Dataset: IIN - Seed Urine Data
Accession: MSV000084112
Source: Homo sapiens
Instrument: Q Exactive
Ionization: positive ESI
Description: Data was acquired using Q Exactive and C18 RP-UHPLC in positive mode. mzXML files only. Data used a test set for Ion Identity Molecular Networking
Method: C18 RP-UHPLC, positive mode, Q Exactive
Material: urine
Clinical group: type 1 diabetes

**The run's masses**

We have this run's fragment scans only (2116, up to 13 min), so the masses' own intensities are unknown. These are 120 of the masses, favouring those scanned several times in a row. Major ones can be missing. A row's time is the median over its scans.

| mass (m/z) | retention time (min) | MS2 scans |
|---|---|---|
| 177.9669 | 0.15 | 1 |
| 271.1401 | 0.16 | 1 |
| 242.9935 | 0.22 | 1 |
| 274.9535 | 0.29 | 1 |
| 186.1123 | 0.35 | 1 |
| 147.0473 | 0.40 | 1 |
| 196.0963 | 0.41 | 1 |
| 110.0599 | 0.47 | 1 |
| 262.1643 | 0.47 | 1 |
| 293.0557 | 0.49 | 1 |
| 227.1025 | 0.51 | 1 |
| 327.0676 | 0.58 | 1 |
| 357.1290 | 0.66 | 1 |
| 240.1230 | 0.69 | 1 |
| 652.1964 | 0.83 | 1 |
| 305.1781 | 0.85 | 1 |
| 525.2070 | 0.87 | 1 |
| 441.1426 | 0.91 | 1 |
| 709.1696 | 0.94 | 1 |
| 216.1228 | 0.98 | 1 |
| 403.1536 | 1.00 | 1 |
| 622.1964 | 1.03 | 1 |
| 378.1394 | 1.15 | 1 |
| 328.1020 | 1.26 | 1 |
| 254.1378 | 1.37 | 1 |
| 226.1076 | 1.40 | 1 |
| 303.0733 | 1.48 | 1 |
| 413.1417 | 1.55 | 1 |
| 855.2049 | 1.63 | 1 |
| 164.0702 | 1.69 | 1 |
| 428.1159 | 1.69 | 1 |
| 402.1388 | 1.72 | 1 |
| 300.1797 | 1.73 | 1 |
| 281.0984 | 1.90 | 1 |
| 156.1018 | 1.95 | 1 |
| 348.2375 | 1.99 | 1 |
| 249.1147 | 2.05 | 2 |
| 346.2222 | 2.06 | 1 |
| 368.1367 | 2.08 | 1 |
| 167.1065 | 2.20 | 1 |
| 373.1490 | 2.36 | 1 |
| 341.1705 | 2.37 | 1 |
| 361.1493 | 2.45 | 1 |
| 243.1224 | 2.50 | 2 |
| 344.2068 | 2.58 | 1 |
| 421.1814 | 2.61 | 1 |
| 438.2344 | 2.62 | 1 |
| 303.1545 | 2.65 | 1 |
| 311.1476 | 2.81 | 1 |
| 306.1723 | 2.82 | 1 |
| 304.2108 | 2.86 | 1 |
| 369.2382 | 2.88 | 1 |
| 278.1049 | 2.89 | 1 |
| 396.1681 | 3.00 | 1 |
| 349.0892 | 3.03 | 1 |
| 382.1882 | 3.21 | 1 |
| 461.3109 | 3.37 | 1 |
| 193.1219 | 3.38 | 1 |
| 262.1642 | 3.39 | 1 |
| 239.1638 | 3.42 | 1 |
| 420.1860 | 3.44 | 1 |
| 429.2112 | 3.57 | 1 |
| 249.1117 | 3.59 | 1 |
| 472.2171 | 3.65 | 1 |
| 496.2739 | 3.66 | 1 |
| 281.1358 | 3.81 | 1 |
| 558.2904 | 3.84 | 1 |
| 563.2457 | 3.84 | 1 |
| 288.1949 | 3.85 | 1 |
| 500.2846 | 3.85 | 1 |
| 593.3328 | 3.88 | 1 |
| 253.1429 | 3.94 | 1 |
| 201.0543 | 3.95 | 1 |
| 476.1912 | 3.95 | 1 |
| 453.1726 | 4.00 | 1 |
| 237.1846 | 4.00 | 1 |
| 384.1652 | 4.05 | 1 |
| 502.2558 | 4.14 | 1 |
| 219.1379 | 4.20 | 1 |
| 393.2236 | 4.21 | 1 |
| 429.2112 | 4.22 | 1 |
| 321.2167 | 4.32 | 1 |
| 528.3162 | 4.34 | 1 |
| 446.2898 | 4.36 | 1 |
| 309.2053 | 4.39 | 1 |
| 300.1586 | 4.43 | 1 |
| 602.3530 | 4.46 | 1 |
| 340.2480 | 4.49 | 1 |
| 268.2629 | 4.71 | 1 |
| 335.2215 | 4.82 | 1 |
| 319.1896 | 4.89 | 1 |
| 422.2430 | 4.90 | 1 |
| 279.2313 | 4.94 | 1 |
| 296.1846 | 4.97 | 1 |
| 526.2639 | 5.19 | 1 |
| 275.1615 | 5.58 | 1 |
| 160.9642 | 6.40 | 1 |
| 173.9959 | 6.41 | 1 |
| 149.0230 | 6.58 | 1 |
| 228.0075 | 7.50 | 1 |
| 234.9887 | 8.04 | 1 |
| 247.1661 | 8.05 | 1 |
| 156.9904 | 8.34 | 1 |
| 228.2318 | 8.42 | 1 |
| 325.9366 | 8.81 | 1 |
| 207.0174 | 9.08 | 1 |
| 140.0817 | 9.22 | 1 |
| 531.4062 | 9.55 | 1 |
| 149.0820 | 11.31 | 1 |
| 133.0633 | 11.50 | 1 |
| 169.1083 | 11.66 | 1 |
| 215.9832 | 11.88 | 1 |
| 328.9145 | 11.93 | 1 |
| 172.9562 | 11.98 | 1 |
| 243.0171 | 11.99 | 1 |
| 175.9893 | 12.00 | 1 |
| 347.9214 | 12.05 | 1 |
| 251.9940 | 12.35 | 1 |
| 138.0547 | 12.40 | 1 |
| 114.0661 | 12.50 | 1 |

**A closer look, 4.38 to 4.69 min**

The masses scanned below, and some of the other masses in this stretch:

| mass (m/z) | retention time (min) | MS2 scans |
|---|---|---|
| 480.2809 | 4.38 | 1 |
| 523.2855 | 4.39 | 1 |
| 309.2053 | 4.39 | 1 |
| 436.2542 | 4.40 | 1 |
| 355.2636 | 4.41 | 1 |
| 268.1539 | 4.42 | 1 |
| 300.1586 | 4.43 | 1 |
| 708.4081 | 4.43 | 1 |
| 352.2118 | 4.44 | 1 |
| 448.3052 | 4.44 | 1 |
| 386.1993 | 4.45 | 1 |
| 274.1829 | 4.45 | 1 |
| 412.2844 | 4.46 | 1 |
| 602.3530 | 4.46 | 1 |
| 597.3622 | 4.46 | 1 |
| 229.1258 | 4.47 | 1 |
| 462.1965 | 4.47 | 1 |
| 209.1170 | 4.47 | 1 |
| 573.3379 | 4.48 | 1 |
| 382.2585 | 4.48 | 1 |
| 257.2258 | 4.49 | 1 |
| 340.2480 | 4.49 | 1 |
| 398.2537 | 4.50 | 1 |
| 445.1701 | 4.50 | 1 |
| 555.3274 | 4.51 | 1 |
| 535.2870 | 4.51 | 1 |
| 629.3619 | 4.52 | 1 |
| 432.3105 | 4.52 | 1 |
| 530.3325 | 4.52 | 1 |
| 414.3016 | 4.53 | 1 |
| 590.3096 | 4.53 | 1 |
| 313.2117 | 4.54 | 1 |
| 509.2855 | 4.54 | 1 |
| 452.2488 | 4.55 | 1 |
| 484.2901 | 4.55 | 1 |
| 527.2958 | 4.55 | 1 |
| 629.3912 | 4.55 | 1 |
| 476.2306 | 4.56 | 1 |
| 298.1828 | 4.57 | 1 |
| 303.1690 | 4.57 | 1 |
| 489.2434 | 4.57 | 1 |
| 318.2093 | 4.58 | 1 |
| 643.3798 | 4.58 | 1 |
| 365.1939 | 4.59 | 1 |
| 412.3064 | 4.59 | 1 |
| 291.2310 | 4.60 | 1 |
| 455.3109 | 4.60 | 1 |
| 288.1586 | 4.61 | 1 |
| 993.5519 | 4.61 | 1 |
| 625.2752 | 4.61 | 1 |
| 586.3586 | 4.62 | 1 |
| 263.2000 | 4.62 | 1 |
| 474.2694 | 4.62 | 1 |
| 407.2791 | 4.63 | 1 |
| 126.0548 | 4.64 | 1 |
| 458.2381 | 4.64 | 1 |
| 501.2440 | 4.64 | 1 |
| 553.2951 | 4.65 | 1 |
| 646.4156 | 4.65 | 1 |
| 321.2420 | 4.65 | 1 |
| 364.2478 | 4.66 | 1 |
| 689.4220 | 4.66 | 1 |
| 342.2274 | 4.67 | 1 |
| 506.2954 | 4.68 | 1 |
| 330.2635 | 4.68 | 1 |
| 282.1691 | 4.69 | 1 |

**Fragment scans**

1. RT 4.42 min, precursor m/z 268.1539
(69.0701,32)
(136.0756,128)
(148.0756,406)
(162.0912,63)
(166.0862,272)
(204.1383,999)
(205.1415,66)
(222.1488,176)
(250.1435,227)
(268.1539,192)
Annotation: Likely formula C14H21NO4 ([M+H]+, ion C14H22NO4+). Estimated probability 0.86. Likely class: Carboxylic acids and derivatives.
Assigned peaks:
  136.0756 C8H10NO+
  148.0756 C9H10NO+
  162.0912 C10H12NO+
  166.0862 C9H12NO2+
  204.1383 C13H18NO+ loss of CH2O2 + H2O
  222.1488 C13H20NO2+ loss of CH2O2
  250.1435 C14H20NO3+ loss of H2O
  268.1539 precursor

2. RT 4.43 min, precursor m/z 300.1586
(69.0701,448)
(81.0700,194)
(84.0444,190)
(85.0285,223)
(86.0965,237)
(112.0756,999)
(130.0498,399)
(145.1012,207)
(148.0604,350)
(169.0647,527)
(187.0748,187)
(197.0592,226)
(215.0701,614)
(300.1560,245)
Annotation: Likely formula C18H21NO3 ([M+H]+, ion C18H22NO3+). Estimated probability 0.93.
Structure candidates for C18H21NO3 [M+H]+, most likely first:
  O=C(C=CC=CC=Cc1ccc(O)c(O)c1)N1CCCCC1: 45%
  O=C(CC=CC=Cc1ccc2c(c1)OCO2)N1CCCCC1: 9%
  other: 46%
Assigned peaks:
  69.0701 C5H9+
  81.0700 C6H9+
  84.0444 C4H6NO+
  85.0285 C4H5O2+
  86.0965 C5H12N+
  112.0756 C6H10NO+
  130.0498 C5H8NO3+
  145.1012 C11H13+
  169.0647 C12H9O+
  187.0748 C12H11O2+
  197.0592 C13H9O2+
  215.0701 C13H11O3+ loss of C5H11N
  300.1560 precursor

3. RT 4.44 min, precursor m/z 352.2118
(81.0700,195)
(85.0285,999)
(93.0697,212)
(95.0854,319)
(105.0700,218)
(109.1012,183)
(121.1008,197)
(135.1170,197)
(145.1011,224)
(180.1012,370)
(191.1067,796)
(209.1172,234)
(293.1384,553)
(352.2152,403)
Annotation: The ion is C19H30NO5+. Estimated probability 0.95.
Assigned peaks:
  81.0700 C6H9+
  85.0285 C4H5O2+
  93.0697 C7H9+
  95.0854 C7H11+
  105.0700 C8H9+
  109.1012 C8H13+
  121.1008 C9H13+
  135.1170 C10H15+
  145.1011 C11H13+
  180.1012 C10H14NO2+
  191.1067 C12H15O2+
  209.1172 C12H17O3+
  293.1384 C16H21O5+ loss of C3H9N
  352.2152 precursor

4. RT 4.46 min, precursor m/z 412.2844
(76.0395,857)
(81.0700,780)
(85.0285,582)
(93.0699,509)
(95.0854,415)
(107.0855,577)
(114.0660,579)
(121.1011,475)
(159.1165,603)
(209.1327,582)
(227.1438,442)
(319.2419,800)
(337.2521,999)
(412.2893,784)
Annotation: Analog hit: Glycoursodeoxycholic acid | CC(CCC(=O)NCC(=O)O)C1CCC2C3C(O)CC4CC(O)CCC4(C)C3CCC12C | [M+H-2H2O]+ | delta -2.0157 | -H2. 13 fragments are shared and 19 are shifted. That gives C26H38NO3+. The formula is firmer than the structure.
Assigned peaks:
  76.0395 C2H6NO2+
  81.0700 C6H9+
  93.0699 C7H9+
  95.0854 C7H11+
  107.0855 C8H11+
  121.1011 C9H13+
  159.1165 C12H15+
  209.1327 C16H17+
  227.1438 C16H19O+
  319.2419 C24H31+ loss of C2H7NO3
  337.2521 C24H33O+ loss of C2H5NO2

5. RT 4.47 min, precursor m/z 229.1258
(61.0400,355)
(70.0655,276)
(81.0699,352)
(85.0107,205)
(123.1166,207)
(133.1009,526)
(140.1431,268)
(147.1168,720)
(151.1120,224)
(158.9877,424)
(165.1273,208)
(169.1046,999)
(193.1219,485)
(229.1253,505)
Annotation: Precursor loses C2H4O2 to 169.1046. By mass alone: 165.1273 C11H17O+, 151.1120 C10H15O+, 123.1166 C9H15+, 81.0699 C6H9+, 70.0655 C4H8N+. Possible markers: 70.0655 (proline immonium). No confident formula. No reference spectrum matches.

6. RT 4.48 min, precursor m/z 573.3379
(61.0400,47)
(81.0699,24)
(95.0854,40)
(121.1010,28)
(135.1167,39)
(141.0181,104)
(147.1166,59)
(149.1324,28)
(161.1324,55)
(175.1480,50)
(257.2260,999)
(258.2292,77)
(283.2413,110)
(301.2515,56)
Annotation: By mass alone: 161.1324 C12H17+, 147.1166 C11H15+. Formula candidates: C28H49N2O10+ 0.34. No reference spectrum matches.

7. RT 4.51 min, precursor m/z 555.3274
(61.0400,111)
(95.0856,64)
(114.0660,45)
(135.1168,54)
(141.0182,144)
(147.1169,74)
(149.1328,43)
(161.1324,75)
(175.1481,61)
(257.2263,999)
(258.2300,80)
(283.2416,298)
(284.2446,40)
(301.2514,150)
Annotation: By mass alone: 161.1324 C12H17+, 147.1169 C11H15+, 135.1168 C10H15+, 95.0856 C7H11+. Formula candidates: C28H47N2O9+ 0.41. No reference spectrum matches.

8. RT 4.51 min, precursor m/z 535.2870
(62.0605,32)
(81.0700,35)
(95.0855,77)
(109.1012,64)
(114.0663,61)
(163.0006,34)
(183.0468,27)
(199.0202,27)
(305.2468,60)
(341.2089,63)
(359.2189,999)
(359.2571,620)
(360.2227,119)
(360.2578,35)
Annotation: Likely formula C27H44O9 ([M+Na]+, ion C27H44NaO9+). Estimated probability 0.75.
Assigned peaks:
  95.0855 C7H11+
  109.1012 C8H13+
  305.2468 C20H33O2+
  341.2089 C20H30NaO3+
  359.2189 C20H32NaO4+

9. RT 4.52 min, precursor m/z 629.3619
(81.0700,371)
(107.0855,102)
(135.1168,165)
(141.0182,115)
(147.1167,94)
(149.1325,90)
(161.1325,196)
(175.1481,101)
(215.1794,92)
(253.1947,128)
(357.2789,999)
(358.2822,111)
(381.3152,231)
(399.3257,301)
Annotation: By mass alone: 161.1325 C12H17+, 149.1325 C11H17+, 147.1167 C11H15+, 135.1168 C10H15+, 107.0855 C8H11+, 81.0700 C6H9+. Formula candidates: C31H53N2O11+ 0.09. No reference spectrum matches.

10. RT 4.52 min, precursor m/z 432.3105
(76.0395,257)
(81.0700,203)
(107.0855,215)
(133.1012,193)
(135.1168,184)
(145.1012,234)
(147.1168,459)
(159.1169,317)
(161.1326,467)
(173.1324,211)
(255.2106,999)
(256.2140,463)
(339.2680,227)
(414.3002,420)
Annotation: The ion is C26H42NO4+. Estimated probability 1.00.
Structure candidates, most likely first:
  Glycoursodeoxycholic acid, CC(CCC(=O)NCC(=O)O)C1CCC2C3C(O)CC4CC(O)CCC4(C)C3CCC12C as [M+H-H2O]+: 11%
  CC(CCC(=O)NCC(=O)O)C1CCC2C3CC=C4CC(O)CCC4(C)C3CCC12C as [M+H]+: 5%
  Glycohyodeoxycholic acid, CC(CCC(=O)NCC(=O)O)C1CCC2C3CC(O)C4CC(O)CCC4(C)C3CCC12C as [M+H-H2O]+: 4%
  other: 80%
Assigned peaks:
  76.0395 C2H6NO2+
  81.0700 C6H9+
  107.0855 C8H11+
  133.1012 C10H13+
  135.1168 C10H15+
  145.1012 C11H13+
  147.1168 C11H15+
  159.1169 C12H15+
  161.1326 C12H17+
  173.1324 C13H17+
  255.2106 C19H27+
  339.2680 C24H35O+ loss of C2H7NO3
  414.3002 C26H40NO3+ loss of H2O

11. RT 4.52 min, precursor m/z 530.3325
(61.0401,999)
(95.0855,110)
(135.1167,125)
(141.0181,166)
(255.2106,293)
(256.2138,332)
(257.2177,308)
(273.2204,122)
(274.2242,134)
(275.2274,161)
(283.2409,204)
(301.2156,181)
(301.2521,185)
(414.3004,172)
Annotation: Elutes with scan 8, and together they fit one molecule, C27H44O9, as [M+Na]+ there and [M+NH4]+ here. That would make the ion C27H48NO9+.

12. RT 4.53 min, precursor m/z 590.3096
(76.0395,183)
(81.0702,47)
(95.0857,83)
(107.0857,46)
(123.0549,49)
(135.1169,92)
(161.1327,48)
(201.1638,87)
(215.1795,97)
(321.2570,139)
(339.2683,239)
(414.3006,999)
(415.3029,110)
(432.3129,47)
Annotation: By mass alone: 135.1169 C10H15+, 95.0857 C7H11+, 76.0395 C2H6NO2+. Formula candidates: C27H48N3O9S+ 0.15. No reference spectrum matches. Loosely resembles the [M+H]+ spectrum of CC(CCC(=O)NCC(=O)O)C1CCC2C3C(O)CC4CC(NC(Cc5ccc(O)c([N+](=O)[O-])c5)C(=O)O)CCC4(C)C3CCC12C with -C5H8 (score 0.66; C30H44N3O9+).

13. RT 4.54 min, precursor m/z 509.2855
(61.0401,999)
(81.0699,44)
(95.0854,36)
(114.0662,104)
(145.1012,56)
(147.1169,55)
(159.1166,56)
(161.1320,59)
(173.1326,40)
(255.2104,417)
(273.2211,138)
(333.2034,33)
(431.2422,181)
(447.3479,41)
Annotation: Likely formula C26H40N2O8 ([M+H]+, ion C26H41N2O8+). Estimated probability 0.81.
Assigned peaks:
  81.0699 C6H9+
  145.1012 C11H13+
  147.1169 C11H15+
  159.1166 C12H15+
  161.1320 C12H17+
  255.2104 C19H27+
  273.2211 C19H29O+
  431.2422 C25H35O6+ loss of CH6N2O2

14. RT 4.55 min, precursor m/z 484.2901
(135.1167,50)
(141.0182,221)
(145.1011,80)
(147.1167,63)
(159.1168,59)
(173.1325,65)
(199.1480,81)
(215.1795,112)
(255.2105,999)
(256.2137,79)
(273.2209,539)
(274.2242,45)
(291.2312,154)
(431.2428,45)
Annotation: Likely Androsterone glucuronide, CC12CCC3C(CCC4CC(OC5OC(C(=O)O)C(O)C(O)C5O)CCC43C)C1CCC2=O or a close isomer (C25H38O8, [M+NH4]+). Estimated probability 0.75. Likely class: Steroids and steroid derivatives.
Assigned peaks:
  135.1167 C10H15+
  141.0182 C6H5O4+
  145.1011 C11H13+
  147.1167 C11H15+
  159.1168 C12H15+
  173.1325 C13H17+
  199.1480 C15H19+
  215.1795 C16H23+
  255.2105 C19H27+
  273.2209 C19H29O+
  291.2312 C19H31O2+
  431.2428 C25H35O6+ loss of 2 H2O + NH3

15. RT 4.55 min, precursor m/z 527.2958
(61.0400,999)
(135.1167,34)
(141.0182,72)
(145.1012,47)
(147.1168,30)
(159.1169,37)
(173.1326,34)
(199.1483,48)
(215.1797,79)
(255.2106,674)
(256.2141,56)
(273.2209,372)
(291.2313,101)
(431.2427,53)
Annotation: Formula candidates: C26H43N2O9+ 0.38. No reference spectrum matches.

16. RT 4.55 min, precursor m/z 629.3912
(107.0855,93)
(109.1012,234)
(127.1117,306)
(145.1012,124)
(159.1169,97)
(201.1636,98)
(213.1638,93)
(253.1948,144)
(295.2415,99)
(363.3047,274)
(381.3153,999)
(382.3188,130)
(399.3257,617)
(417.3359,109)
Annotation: Likely formula C33H56O11 ([M+H]+, ion C33H57O11+). Estimated probability 0.93. Likely class: Steroids and steroid derivatives.
Assigned peaks:
  107.0855 C8H11+
  109.1012 C8H13+
  127.1117 C8H15O+
  145.1012 C11H13+
  159.1169 C12H15+
  201.1636 C15H21+
  213.1638 C16H21+
  253.1948 C19H25+
  295.2415 C22H31+
  399.3257 C27H43O2+
  417.3359 C27H45O3+

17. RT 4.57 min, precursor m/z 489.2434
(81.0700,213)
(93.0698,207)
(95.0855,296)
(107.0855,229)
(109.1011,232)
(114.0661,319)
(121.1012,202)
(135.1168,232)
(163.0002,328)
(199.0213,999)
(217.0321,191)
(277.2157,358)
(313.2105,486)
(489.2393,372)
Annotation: Androsterone glucuronide, CC12CCC3C(CCC4CC(OC5OC(C(=O)O)C(O)C(O)C5O)CCC43C)C1CCC2=O or a close isomer (C25H38O8, [M+Na]+). Estimated probability 0.93.
Structure candidates for C25H38O8 [M+Na]+, most likely first:
  Androsterone glucuronide, CC12CCC3C(CCC4CC(OC5OC(C(=O)O)C(O)C(O)C5O)CCC43C)C1CCC2=O: 47%
  5alpha-dihydrotestosterone 17-O-(beta-glucuronate), CC12CCC(=O)CC1CCC1C2CCC2(C)C(OC3OC(C(=O)O)C(O)C(O)C3O)CCC12: 5%
  other: 48%
Assigned peaks:
  81.0700 C6H9+
  93.0698 C7H9+
  95.0855 C7H11+
  107.0855 C8H11+
  109.1011 C8H13+
  121.1012 C9H13+
  135.1168 C10H15+
  163.0002 C6H4NaO4+
  199.0213 C6H8NaO6+
  217.0321 C6H10NaO7+
  277.2157 C18H29O2+

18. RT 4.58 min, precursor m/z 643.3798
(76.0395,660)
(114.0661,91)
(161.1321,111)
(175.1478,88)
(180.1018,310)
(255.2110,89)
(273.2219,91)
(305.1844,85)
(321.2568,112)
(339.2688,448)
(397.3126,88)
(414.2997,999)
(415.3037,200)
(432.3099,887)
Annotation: Likely formula C32H51NO11 ([M+NH4]+, ion C32H55N2O11+). Estimated probability 0.90. Likely class: Steroids and steroid derivatives.
Assigned peaks:
  76.0395 C2H6NO2+
  161.1321 C12H17+
  175.1478 C13H19+
  180.1018 C10H14NO2+
  255.2110 C19H27+
  273.2219 C19H29O+
  305.1844 C17H25N2O3+
  321.2568 C24H33+
  339.2688 C24H35O+
  414.2997 C26H40NO3+
  432.3099 C26H42NO4+

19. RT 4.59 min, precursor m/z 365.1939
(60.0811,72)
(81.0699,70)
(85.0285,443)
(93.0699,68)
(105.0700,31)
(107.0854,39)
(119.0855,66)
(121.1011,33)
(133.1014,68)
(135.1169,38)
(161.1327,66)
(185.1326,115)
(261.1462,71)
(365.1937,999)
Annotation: Likely formula C18H30O6 ([M+Na]+, ion C18H30NaO6+). A better scan would help confirm this. Estimated probability 0.73.
Assigned peaks:
  81.0699 C6H9+
  85.0285 C4H5O2+
  93.0699 C7H9+
  105.0700 C8H9+
  107.0854 C8H11+
  119.0855 C9H11+
  121.1011 C9H13+
  133.1014 C10H13+
  135.1169 C10H15+
  161.1327 C12H17+
  185.1326 C14H17+
  261.1462 C14H22NaO3+
  365.1937 precursor

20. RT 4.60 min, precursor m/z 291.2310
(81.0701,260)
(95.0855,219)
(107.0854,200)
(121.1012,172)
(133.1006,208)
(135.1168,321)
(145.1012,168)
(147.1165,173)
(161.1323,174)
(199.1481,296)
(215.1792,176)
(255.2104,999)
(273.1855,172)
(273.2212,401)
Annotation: The ion is C19H31O2+. Estimated probability 1.00. Likely class: Steroids and steroid derivatives. May be an in-source fragment.
Assigned peaks:
  81.0701 C6H9+
  95.0855 C7H11+
  107.0854 C8H11+
  121.1012 C9H13+
  133.1006 C10H13+
  135.1168 C10H15+
  145.1012 C11H13+
  147.1165 C11H15+
  161.1323 C12H17+
  215.1792 C16H23+ loss of C3H8O2
  255.2104 C19H27+ loss of 2 H2O
  273.2212 C19H29O+ loss of H2O

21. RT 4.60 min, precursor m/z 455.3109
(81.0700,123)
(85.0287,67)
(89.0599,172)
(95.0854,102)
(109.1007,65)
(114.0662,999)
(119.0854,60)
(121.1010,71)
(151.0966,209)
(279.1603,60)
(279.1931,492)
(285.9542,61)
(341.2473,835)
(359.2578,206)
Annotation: By mass alone: 121.1010 C9H13+, 119.0854 C9H11+, 109.1007 C8H13+, 95.0854 C7H11+, 89.0599 C4H9O2+, 85.0287 C4H5O2+, 81.0700 C6H9+. Possible markers: 89.0599 (polyethylene glycol unit). No confident formula. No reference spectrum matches.

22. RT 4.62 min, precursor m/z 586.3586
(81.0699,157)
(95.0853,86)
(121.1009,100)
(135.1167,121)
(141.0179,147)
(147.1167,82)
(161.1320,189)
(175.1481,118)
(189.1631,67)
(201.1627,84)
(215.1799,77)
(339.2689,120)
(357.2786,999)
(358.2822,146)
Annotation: Likely formula C30H48O10 ([M+NH4]+, ion C30H52NO10+). Estimated probability 0.97. Likely class: Steroids and steroid derivatives.
Structure candidates for C30H48O10 [M+NH4]+, most likely first:
  CC(CCC(=O)O)C1CCC2C3C(O)CC4CC(OC5OC(C(=O)O)C(O)C(O)C5O)CCC4(C)C3CCC12C: 14%
  chenodeoxycholoyl-24-O-(beta-glucuronate), CC(CCC(=O)OC1OC(C(=O)O)C(O)C(O)C1O)C1CCC2C3C(O)CC4CC(O)CCC4(C)C3CCC12C: 11%
  hyodeoxycholate 6-O-(beta-glucuronate), CC(CCC(=O)O)C1CCC2C3CC(OC4OC(C(=O)O)C(O)C(O)C4O)C4CC(O)CCC4(C)C3CCC12C: 6%
  deoxycholic acid 3-glucuronide, CC(CCC(=O)O)C1CCC2C3CCC4CC(OC5OC(C(=O)O)C(O)C(O)C5O)CCC4(C)C3CC(O)C12C: 5%
  other: 64%
Assigned peaks:
  81.0699 C6H9+
  95.0853 C7H11+
  121.1009 C9H13+
  135.1167 C10H15+
  141.0179 C6H5O4+
  147.1167 C11H15+
  161.1320 C12H17+
  175.1481 C13H19+
  189.1631 C14H21+
  201.1627 C15H21+
  215.1799 C16H23+
  357.2786 C24H37O2+

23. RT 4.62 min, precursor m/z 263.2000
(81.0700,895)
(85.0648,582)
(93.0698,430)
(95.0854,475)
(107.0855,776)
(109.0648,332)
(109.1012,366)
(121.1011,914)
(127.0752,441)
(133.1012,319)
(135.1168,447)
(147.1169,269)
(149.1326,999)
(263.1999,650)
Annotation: The ion is C17H27O2+. Estimated probability 1.00.
Assigned peaks:
  81.0700 C6H9+
  85.0648 C5H9O+
  93.0698 C7H9+
  95.0854 C7H11+
  107.0855 C8H11+
  109.0648 C7H9O+
  109.1012 C8H13+
  121.1011 C9H13+
  127.0752 C7H11O2+
  133.1012 C10H13+
  135.1168 C10H15+
  147.1169 C11H15+
  149.1326 C11H17+
  263.1999 precursor

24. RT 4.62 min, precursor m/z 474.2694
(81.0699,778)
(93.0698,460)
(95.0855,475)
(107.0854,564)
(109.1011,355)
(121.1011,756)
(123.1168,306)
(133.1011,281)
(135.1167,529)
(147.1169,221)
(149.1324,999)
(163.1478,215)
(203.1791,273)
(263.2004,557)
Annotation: Likely formula C23H36O9 ([M+NH4]+, ion C23H40NO9+). Estimated probability 0.95.
Assigned peaks:
  81.0699 C6H9+
  93.0698 C7H9+
  95.0855 C7H11+
  107.0854 C8H11+
  109.1011 C8H13+
  121.1011 C9H13+
  123.1168 C9H15+
  133.1011 C10H13+
  135.1167 C10H15+
  147.1169 C11H15+
  149.1324 C11H17+
  163.1478 C12H19+
  203.1791 C15H23+
  263.2004 C17H27O2+

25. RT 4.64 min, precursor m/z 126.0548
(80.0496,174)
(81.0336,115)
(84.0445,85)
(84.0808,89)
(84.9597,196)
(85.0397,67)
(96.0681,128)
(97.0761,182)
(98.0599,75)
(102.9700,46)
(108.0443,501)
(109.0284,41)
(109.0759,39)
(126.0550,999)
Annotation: Likely formula C6H7NO2 ([M+H]+, ion C6H8NO2+). Estimated probability 0.87.
Assigned peaks:
  80.0496 C5H6N+ loss of CH2O2
  81.0336 C5H5O+ loss of CH3NO
  84.0445 C4H6NO+ loss of C2H2O
  98.0599 C5H8NO+ loss of CO
  108.0443 C6H6NO+ loss of H2O
  109.0284 C6H5O2+ loss of NH3
  126.0550 precursor

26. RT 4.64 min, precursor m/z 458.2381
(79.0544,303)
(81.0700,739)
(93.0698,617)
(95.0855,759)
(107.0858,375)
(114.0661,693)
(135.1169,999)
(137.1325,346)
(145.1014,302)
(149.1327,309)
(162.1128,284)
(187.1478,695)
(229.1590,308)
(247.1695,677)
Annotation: Ion formula probably C22H36NO9+. Estimated probability 0.63.
Assigned peaks:
  79.0544 C6H7+
  81.0700 C6H9+
  93.0698 C7H9+
  95.0855 C7H11+
  107.0858 C8H11+
  135.1169 C10H15+
  137.1325 C10H17+
  145.1014 C11H13+
  149.1327 C11H17+
  162.1128 C7H16NO3+
  187.1478 C14H19+
  229.1590 C16H21O+
  247.1695 C16H23O2+

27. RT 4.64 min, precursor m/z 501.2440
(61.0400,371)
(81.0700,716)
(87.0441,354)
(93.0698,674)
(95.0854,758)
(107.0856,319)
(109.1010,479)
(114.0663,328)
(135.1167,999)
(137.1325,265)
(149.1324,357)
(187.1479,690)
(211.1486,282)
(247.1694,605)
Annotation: Ion formula probably C26H38NaO8+. Another ion of the same compound would help confirm this. Estimated probability 0.57.
Assigned peaks:
  81.0700 C6H9+
  87.0441 C4H7O2+
  93.0698 C7H9+
  95.0854 C7H11+
  107.0856 C8H11+
  109.1010 C8H13+
  135.1167 C10H15+
  137.1325 C10H17+
  149.1324 C11H17+
  187.1479 C14H19+
  211.1486 C16H19+
  247.1694 C16H23O2+

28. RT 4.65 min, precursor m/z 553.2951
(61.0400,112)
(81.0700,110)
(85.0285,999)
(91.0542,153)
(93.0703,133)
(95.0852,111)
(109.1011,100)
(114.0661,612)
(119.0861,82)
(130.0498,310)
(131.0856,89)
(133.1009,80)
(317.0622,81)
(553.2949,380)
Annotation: By mass alone: 133.1009 C10H13+, 131.0856 C10H11+, 130.0498 C5H8NO3+, 119.0861 C9H11+, 114.0661 C4H8N3O+, 109.1011 C8H13+, 95.0852 C7H11+, 93.0703 C7H9+, 91.0542 C7H7+, 85.0285 C4H5O2+, 81.0700 C6H9+. Possible markers: 91.0542 (benzyl or tropylium). No confident formula. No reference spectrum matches.

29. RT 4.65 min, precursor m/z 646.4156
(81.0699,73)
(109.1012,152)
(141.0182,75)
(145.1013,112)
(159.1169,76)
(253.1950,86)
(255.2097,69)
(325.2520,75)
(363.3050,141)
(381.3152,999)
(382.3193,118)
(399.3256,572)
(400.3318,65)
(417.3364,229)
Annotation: Likely formula C33H56O11 ([M+NH4]+, ion C33H60NO11+).

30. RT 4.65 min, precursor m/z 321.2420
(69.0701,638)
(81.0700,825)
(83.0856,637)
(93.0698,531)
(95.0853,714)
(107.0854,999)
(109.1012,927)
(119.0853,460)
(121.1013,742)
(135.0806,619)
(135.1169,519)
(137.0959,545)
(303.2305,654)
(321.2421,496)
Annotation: The ion is C20H33O3+. Estimated probability 1.00.
Assigned peaks:
  69.0701 C5H9+
  81.0700 C6H9+
  83.0856 C6H11+
  93.0698 C7H9+
  95.0853 C7H11+
  107.0854 C8H11+
  109.1012 C8H13+
  119.0853 C9H11+
  121.1013 C9H13+
  135.0806 C9H11O+
  135.1169 C10H15+
  137.0959 C9H13O+
  303.2305 C20H31O2+ loss of H2O
  321.2421 precursor

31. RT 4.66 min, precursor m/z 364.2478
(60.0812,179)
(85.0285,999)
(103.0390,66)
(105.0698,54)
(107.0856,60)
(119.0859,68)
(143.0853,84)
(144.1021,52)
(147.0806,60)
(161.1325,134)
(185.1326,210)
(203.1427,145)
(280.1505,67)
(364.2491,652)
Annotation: Lipid: CAR 14:4 (C21H33NO4, [M+H]+). The chain is known only by its carbons and double bonds.
Assigned peaks:
  60.0812 C3H10N+
  85.0285 C4H5O2+
  103.0390 C4H7O3+
  105.0698 C8H9+
  107.0856 C8H11+
  119.0859 C9H11+
  143.0853 C11H11+
  144.1021 C7H14NO2+
  147.0806 C10H11O+
  161.1325 C12H17+
  185.1326 C14H17+
  203.1427 C14H19O+
  364.2491 precursor

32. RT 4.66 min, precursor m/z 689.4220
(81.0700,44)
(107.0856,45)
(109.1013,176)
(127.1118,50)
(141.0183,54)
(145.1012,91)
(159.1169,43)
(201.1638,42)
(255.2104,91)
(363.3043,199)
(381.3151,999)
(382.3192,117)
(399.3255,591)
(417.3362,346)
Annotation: By mass alone: 145.1012 C11H13+, 127.1118 C8H15O+, 109.1013 C8H13+. Formula candidates: C37H62NaO10+ 0.21. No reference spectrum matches.

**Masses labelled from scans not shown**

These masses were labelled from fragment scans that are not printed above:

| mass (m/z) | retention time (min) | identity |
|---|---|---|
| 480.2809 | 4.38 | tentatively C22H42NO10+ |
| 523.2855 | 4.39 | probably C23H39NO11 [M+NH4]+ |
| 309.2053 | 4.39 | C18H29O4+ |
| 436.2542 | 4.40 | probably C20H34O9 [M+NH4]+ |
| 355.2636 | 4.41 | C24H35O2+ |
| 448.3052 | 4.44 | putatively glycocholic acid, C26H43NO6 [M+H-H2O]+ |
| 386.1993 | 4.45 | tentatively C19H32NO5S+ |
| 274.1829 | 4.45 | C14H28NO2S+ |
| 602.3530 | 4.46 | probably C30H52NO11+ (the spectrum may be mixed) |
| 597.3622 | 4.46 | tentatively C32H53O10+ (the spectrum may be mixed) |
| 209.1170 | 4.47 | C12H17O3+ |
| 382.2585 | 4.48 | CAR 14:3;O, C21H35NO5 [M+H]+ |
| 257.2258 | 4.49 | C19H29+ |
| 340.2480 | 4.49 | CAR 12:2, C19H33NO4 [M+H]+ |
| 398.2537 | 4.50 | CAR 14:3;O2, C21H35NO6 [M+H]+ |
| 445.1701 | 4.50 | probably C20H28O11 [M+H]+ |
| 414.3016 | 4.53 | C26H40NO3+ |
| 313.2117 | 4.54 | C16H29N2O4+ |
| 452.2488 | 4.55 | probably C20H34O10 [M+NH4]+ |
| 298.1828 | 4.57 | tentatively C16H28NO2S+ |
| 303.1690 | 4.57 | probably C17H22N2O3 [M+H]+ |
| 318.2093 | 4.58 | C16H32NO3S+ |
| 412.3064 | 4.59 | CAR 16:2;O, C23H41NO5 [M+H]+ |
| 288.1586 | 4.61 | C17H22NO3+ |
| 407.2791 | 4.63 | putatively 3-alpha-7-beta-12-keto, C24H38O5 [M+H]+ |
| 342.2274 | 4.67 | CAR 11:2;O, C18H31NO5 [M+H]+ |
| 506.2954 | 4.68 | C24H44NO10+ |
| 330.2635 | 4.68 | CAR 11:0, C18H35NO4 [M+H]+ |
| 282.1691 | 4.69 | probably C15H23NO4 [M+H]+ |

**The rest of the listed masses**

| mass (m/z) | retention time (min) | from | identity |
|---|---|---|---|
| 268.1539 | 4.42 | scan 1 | probably C14H21NO4 [M+H]+ |
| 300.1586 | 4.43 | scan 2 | probably C18H21NO3 [M+H]+ |
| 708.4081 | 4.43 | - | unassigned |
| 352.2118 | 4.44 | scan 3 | C19H30NO5+ |
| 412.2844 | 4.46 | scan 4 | C26H38NO3+ |
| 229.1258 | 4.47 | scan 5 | unassigned |
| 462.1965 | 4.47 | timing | probably [M+NH4]+ of the molecule that gives 445.1701 (C20H28O11) |
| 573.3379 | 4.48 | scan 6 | unassigned |
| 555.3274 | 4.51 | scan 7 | unassigned |
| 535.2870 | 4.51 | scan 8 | probably C27H44O9 [M+Na]+ |
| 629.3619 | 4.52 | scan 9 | unassigned |
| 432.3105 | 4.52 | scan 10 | C26H42NO4+ |
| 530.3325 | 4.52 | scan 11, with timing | probably [M+NH4]+ of the molecule that gives 535.2870 (C27H44O9) |
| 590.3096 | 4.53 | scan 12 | unassigned |
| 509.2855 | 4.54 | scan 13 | probably C26H40N2O8 [M+H]+ |
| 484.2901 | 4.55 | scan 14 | likely Androsterone glucuronide or an isomer, C25H38O8 [M+NH4]+ |
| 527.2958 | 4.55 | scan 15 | unassigned |
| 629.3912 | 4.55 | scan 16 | probably C33H56O11 [M+H]+ |
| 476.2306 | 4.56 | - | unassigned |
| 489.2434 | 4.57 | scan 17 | Androsterone glucuronide or an isomer, C25H38O8 [M+Na]+ |
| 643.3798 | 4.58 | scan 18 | probably C32H51NO11 [M+NH4]+ |
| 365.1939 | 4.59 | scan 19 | probably C18H30O6 [M+Na]+ |
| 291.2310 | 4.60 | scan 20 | C19H31O2+ |
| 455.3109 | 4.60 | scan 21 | unassigned |
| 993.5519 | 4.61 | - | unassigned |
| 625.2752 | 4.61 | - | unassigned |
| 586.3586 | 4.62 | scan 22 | probably C30H48O10 [M+NH4]+ |
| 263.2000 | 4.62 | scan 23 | C17H27O2+ |
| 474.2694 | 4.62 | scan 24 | probably C23H36O9 [M+NH4]+ |
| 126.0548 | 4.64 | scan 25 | probably C6H7NO2 [M+H]+ |
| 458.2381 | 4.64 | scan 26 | tentatively C22H36NO9+ |
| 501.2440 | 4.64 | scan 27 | tentatively C26H38NaO8+ |
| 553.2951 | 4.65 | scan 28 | unassigned |
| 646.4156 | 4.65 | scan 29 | probably C33H56O11 [M+NH4]+ |
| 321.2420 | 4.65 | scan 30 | C20H33O3+ |
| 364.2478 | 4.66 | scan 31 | CAR 14:4, C21H33NO4 [M+H]+ |
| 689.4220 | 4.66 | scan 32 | unassigned |

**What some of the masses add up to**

- At 4.50 min, 2 masses probably come from one molecule, C20H28O11: 445.1701 [M+H]+ and 462.1965 [M+NH4]+.
- At 4.51 min, 2 masses probably come from one molecule, C27H44O9: 535.2870 [M+Na]+ and 530.3325 [M+NH4]+.